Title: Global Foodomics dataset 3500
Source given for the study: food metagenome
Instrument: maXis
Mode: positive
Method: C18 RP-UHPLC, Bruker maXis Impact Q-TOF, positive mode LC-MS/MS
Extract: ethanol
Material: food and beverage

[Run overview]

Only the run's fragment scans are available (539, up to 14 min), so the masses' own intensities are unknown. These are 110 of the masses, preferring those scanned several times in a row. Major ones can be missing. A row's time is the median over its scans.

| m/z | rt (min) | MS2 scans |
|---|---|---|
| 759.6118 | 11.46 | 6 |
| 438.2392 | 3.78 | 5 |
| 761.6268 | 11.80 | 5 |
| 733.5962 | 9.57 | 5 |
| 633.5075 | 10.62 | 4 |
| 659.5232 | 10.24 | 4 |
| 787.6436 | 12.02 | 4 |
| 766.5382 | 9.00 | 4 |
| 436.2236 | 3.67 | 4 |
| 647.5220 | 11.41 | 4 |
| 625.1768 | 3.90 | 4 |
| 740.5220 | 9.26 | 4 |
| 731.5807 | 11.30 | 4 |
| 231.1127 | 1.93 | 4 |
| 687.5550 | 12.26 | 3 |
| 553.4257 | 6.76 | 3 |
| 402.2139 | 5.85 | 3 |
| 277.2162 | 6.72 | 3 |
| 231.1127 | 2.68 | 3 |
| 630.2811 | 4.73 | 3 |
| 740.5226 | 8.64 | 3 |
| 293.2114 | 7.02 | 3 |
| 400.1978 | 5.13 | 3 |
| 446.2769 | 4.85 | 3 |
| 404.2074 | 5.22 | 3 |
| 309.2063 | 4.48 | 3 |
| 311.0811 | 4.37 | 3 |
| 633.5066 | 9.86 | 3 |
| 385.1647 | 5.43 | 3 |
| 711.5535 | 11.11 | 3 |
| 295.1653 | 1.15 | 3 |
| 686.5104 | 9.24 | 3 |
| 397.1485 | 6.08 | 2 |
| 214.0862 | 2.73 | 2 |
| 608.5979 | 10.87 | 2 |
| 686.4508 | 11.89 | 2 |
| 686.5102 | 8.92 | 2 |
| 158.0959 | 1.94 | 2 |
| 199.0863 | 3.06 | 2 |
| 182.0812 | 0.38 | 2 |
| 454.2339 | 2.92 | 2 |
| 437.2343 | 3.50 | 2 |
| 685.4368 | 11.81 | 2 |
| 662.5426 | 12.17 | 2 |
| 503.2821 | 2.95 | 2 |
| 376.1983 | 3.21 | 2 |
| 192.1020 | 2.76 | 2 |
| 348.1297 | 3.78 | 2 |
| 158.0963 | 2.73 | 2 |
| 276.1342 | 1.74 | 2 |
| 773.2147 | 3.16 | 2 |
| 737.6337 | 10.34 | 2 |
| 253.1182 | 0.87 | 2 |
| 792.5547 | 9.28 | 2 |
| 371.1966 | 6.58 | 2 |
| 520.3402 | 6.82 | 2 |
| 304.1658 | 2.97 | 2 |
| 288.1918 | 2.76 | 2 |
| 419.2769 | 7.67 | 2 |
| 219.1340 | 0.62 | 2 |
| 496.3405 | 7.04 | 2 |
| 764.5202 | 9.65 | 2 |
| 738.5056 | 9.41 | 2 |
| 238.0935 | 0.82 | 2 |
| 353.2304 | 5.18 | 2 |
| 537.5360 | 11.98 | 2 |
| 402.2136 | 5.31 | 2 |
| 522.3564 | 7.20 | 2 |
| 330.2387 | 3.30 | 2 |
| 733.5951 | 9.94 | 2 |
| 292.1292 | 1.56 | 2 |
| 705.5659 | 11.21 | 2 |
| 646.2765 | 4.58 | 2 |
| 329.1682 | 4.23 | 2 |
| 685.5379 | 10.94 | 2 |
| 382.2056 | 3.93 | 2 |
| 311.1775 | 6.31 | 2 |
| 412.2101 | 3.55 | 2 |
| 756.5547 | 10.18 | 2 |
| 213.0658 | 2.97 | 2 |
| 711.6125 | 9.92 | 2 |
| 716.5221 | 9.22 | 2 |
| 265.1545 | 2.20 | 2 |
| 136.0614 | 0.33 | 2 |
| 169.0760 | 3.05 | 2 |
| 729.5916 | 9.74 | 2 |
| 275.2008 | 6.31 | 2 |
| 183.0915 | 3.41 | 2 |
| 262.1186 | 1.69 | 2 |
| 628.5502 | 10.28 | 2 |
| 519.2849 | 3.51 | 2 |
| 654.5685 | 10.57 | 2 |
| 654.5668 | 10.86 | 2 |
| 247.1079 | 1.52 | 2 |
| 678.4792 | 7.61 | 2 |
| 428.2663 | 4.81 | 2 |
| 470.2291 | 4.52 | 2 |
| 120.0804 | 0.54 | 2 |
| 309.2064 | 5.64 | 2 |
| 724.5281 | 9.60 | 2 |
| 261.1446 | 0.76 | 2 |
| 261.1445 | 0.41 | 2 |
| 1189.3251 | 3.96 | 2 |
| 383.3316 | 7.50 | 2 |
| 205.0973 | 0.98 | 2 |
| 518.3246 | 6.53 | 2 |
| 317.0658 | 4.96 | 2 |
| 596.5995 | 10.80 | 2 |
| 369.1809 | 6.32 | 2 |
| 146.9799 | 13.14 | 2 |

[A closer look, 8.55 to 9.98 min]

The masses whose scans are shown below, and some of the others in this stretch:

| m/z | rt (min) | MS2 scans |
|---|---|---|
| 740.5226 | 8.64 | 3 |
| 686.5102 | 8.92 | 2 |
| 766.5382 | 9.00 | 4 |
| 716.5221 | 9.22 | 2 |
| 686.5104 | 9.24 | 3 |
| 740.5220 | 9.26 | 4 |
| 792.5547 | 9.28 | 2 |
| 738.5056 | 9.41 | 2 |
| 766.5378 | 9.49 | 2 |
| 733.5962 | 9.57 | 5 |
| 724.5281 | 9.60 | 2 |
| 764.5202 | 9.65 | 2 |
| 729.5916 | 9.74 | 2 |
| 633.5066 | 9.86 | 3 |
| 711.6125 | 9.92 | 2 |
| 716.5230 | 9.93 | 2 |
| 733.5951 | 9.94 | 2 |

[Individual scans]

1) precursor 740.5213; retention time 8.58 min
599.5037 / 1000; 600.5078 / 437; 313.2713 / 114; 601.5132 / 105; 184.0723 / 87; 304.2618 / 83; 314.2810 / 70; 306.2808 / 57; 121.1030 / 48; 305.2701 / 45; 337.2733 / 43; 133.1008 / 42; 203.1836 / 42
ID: Ion formula C41H75NO8P+; adduct and structure open.
Peaks: 133.1008: C10H13+; 184.0723: C5H15NO4P+; 304.2618: C20H34NO+; 337.2733: C21H37O3+; 599.5037: C39H67O4+

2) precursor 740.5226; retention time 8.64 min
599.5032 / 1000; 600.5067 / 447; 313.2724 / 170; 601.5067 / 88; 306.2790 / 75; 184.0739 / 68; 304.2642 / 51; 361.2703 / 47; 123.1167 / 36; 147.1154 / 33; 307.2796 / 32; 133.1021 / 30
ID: Ion formula C41H75NO8P+; adduct and structure open.
Peaks: 306.2790: C20H36NO+; 313.2724: C19H37O3+; 599.5032: C39H67O4+

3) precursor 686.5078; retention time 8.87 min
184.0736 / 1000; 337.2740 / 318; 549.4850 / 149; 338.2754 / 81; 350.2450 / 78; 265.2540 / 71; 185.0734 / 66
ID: Ion formula C38H73NO7P+; adduct and structure open. Class: Glycerophospholipids.
Peaks: 184.0736: C5H15NO4P+; 337.2740: C21H37O3+; 350.2450: C17H37NO4P+; 549.4850: C35H65O4+

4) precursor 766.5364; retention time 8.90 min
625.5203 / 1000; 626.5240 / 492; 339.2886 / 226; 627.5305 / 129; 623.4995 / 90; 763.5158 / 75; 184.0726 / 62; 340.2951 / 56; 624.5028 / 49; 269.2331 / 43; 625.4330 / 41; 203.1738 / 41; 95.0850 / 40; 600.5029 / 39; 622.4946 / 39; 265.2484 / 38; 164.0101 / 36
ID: Ion formula C43H77NO8P+; adduct and structure open.
Peaks: 95.0850: C7H11+; 184.0726: C5H15NO4P+; 339.2886: C21H39O3+; 625.5203: C41H69O4+; 627.5305: C41H71O4+

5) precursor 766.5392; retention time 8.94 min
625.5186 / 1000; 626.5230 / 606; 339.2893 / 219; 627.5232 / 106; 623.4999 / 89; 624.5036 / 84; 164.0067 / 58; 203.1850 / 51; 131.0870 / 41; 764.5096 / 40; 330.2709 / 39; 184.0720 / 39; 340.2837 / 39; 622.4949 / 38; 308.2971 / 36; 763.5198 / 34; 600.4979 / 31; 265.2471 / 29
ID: Lipid: PE 38:5 (C43H76NO8P, [M+H]+).
Peaks: 339.2893: C21H39O3+; 625.5186: C41H69O4+; 626.5230: C37H73NO4P+

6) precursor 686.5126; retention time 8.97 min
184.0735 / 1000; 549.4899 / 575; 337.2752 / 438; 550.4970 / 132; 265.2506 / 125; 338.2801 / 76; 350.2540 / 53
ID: Lipid: PC O-30:3 (C38H72NO7P, [M+H]+).
Peaks: 184.0735: C5H15NO4P+; 337.2752: C24H35N+•; 550.4970: C31H69NO4P+

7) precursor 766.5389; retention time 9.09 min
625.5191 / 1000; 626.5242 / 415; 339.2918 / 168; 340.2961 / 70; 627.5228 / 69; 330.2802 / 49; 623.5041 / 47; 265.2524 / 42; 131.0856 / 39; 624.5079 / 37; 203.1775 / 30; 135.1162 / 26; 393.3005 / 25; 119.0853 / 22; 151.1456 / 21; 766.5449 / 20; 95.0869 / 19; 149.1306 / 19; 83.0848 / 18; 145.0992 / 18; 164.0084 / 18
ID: Fragments are those of a phosphatidylethanolamine. Mass fits PE 38:5, C43H76NO8P, as [M+H]+.
Peaks: 265.2524: C18H33O+; 339.2918: C24H37N+•; 623.5041: C41H67O4+; 625.5191: C41H69O4+; 766.5449: C43H77NO8P+ precursor

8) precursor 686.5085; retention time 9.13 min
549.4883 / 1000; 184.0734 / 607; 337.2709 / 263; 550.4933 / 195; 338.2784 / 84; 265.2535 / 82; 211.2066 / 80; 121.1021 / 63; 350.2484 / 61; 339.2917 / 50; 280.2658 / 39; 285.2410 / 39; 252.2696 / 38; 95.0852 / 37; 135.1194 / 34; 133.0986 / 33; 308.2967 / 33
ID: ether phosphatidylcholine; PC O-30:3; C38H72NO7P; [M+H]+.
Peaks: 184.0734: C5H15NO4P+; 350.2484: C24H32NO+; 549.4883: C35H65O4+

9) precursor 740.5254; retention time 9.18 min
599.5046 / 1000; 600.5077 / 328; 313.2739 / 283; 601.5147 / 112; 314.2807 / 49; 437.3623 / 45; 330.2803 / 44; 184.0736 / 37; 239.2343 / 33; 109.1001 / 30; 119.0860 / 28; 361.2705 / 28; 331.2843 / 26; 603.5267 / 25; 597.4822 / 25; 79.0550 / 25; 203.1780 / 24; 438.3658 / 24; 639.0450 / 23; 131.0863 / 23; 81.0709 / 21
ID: phosphatidylethanolamine; PE 36:4; C41H74NO8P; [M+H]+.
Peaks: 313.2739: C19H37O3+; 437.3623: C27H49O4+; 599.5046: C39H67O4+

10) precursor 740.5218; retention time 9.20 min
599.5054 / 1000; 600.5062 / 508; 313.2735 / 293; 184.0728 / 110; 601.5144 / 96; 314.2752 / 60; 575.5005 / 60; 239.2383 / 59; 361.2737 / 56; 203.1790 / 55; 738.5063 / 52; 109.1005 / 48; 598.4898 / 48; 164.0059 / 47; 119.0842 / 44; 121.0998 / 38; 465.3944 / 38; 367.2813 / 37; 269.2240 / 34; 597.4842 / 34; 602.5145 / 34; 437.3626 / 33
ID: Ion formula C41H75NO8P+; adduct and structure open. This scan alone may not settle the call.

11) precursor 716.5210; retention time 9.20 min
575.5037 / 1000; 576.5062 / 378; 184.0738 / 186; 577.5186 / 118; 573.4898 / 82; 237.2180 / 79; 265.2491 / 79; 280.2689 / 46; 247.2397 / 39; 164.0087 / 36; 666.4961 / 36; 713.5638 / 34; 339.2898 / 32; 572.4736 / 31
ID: Ion formula C39H75NO8P+; adduct and structure open. This scan alone may not settle the call.
Peaks: 184.0738: C5H15NO4P+; 575.5037: C37H67O4+; 577.5186: C37H69O4+

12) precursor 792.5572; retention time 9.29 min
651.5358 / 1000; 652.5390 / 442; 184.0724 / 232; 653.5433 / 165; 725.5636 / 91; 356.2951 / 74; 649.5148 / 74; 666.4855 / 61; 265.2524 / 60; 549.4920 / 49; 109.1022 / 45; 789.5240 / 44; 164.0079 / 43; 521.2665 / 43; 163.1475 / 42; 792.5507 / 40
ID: Ion formula C45H79NO8P+; adduct and structure open.
Peaks: 163.1475: C12H19+; 184.0724: C5H15NO4P+; 265.2524: C18H33O+; 356.2951: C24H38NO+; 521.2665: C28H42O7P+; 651.5358: C43H71O4+; 666.4855: C38H69NO6P+; 792.5507: C45H79NO8P+ precursor

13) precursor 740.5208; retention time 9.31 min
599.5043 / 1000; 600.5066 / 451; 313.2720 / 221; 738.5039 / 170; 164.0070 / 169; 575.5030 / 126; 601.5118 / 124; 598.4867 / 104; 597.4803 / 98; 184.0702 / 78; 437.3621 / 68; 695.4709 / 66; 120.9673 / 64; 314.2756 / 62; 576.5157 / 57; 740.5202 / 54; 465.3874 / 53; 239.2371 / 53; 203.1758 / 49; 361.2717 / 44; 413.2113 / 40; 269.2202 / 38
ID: Ion formula C41H75NO8P+; adduct and structure open. Class: Glycerophospholipids.
Peaks: 120.9673: C2H2O4P+; 239.2371: C16H31O+; 313.2720: C19H37O3+; 361.2717: C23H37O3+; 437.3621: C27H49O4+; 575.5030: C37H67O4+; 599.5043: C39H67O4+; 740.5202: C41H75NO8P+ precursor

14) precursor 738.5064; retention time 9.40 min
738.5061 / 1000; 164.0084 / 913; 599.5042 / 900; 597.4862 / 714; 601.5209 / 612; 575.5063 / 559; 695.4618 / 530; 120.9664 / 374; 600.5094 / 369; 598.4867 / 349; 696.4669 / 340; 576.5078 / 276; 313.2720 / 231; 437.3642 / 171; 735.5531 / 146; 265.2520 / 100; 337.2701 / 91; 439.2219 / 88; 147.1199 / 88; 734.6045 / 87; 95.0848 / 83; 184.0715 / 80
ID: Ion formula C39H74NNaO8P+; adduct and structure open.
Peaks: 95.0848: C7H11+; 164.0084: C2H8NNaO4P+; 265.2520: C18H33O+; 313.2720: C19H37O3+; 337.2701: C19H38NaO3+; 439.2219: C21H37NaO6P+; 695.4618: C37H69NaO8P+; 738.5061: C39H74NNaO8P+ precursor

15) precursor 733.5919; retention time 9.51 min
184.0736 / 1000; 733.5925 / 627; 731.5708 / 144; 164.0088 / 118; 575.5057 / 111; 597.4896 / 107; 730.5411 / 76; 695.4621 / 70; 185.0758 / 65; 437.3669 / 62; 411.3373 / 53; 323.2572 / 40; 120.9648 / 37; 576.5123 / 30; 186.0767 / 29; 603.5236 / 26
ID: Tentative composition C41H83NO7P+. The selected precursor is its M+1 isotope peak.

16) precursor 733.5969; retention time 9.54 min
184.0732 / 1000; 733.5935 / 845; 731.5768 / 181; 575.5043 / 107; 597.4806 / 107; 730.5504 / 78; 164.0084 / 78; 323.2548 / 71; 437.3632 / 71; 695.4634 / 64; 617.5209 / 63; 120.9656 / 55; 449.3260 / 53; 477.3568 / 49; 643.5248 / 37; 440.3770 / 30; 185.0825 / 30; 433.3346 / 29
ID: Tentative composition C41H83NO7P+. The selected precursor is its M+1 isotope peak.

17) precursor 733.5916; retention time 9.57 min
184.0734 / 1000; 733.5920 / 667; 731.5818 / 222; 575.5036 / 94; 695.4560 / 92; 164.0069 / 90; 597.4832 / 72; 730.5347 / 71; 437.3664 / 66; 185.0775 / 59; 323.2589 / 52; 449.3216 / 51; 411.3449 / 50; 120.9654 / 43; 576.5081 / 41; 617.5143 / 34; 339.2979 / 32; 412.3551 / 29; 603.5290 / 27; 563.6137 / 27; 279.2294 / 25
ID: Tentative composition C41H83NO7P+. Class: Glycerophospholipids. The selected precursor is its M+1 isotope peak.

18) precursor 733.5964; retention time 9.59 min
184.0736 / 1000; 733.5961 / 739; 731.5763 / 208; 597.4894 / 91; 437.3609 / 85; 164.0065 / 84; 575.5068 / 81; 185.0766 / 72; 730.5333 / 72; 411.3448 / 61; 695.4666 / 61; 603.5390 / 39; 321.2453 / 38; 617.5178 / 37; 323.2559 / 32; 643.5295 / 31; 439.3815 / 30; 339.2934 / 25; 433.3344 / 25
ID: Tentative composition C41H83NO7P+. The selected precursor is its M+1 isotope peak.

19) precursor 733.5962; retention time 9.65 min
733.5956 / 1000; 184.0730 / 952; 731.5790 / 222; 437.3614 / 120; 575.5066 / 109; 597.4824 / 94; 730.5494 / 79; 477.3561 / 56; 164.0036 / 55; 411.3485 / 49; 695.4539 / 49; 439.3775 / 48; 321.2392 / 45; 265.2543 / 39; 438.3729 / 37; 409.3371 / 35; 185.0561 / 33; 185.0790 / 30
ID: Tentative composition C41H83NO7P+. The selected precursor is its M+1 isotope peak.

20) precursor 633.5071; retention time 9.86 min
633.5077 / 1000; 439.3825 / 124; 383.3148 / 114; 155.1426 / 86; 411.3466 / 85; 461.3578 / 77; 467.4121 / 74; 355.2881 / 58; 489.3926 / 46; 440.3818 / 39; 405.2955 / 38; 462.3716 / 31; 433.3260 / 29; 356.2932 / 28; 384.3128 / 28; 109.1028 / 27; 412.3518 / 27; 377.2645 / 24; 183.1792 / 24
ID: Ion formula C37H70NaO6+; adduct and structure open.

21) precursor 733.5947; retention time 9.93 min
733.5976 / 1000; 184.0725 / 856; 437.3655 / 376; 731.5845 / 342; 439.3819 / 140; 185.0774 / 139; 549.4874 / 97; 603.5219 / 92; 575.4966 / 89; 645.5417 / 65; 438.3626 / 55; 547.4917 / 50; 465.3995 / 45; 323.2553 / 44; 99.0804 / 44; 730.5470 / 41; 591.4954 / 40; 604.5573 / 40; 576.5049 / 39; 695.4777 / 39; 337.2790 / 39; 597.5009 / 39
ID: Ion formula C41H83NO7P+; adduct and structure open. The selected precursor is its M+1 isotope peak.

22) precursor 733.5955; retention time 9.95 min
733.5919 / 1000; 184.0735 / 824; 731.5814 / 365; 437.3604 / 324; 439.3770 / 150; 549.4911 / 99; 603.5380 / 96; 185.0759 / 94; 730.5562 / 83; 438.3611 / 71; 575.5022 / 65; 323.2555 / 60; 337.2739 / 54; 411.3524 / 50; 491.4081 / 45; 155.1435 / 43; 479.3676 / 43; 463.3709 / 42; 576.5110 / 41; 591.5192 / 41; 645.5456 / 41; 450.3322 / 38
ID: Tentative composition C41H83NO7P+. The selected precursor is its M+1 isotope peak.

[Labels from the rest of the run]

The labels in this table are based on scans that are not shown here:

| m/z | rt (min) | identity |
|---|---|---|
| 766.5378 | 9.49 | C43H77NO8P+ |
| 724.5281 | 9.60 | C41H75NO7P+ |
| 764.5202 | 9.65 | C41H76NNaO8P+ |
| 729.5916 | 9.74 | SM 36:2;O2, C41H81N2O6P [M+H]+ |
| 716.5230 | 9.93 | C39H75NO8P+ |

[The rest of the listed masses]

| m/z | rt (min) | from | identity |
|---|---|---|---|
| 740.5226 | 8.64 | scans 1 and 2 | C41H75NO8P+ |
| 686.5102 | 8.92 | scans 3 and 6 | PC O-30:3, C38H72NO7P [M+H]+ |
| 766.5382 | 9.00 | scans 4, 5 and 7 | PE 38:5, C43H76NO8P [M+H]+ |
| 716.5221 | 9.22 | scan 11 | probably C39H75NO8P+ |
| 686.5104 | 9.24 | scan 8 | PC O-30:3, C38H72NO7P [M+H]+ |
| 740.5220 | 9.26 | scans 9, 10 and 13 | PE 36:4, C41H74NO8P [M+H]+ |
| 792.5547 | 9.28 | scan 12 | C45H79NO8P+ |
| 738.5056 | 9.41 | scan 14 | C39H74NNaO8P+ |
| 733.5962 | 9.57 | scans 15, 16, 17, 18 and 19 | perhaps an isotope peak of C41H83NO7P+ |
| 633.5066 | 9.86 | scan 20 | probably C37H70NaO6+ |
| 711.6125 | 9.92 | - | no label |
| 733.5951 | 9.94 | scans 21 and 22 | perhaps an isotope peak of C41H83NO7P+ |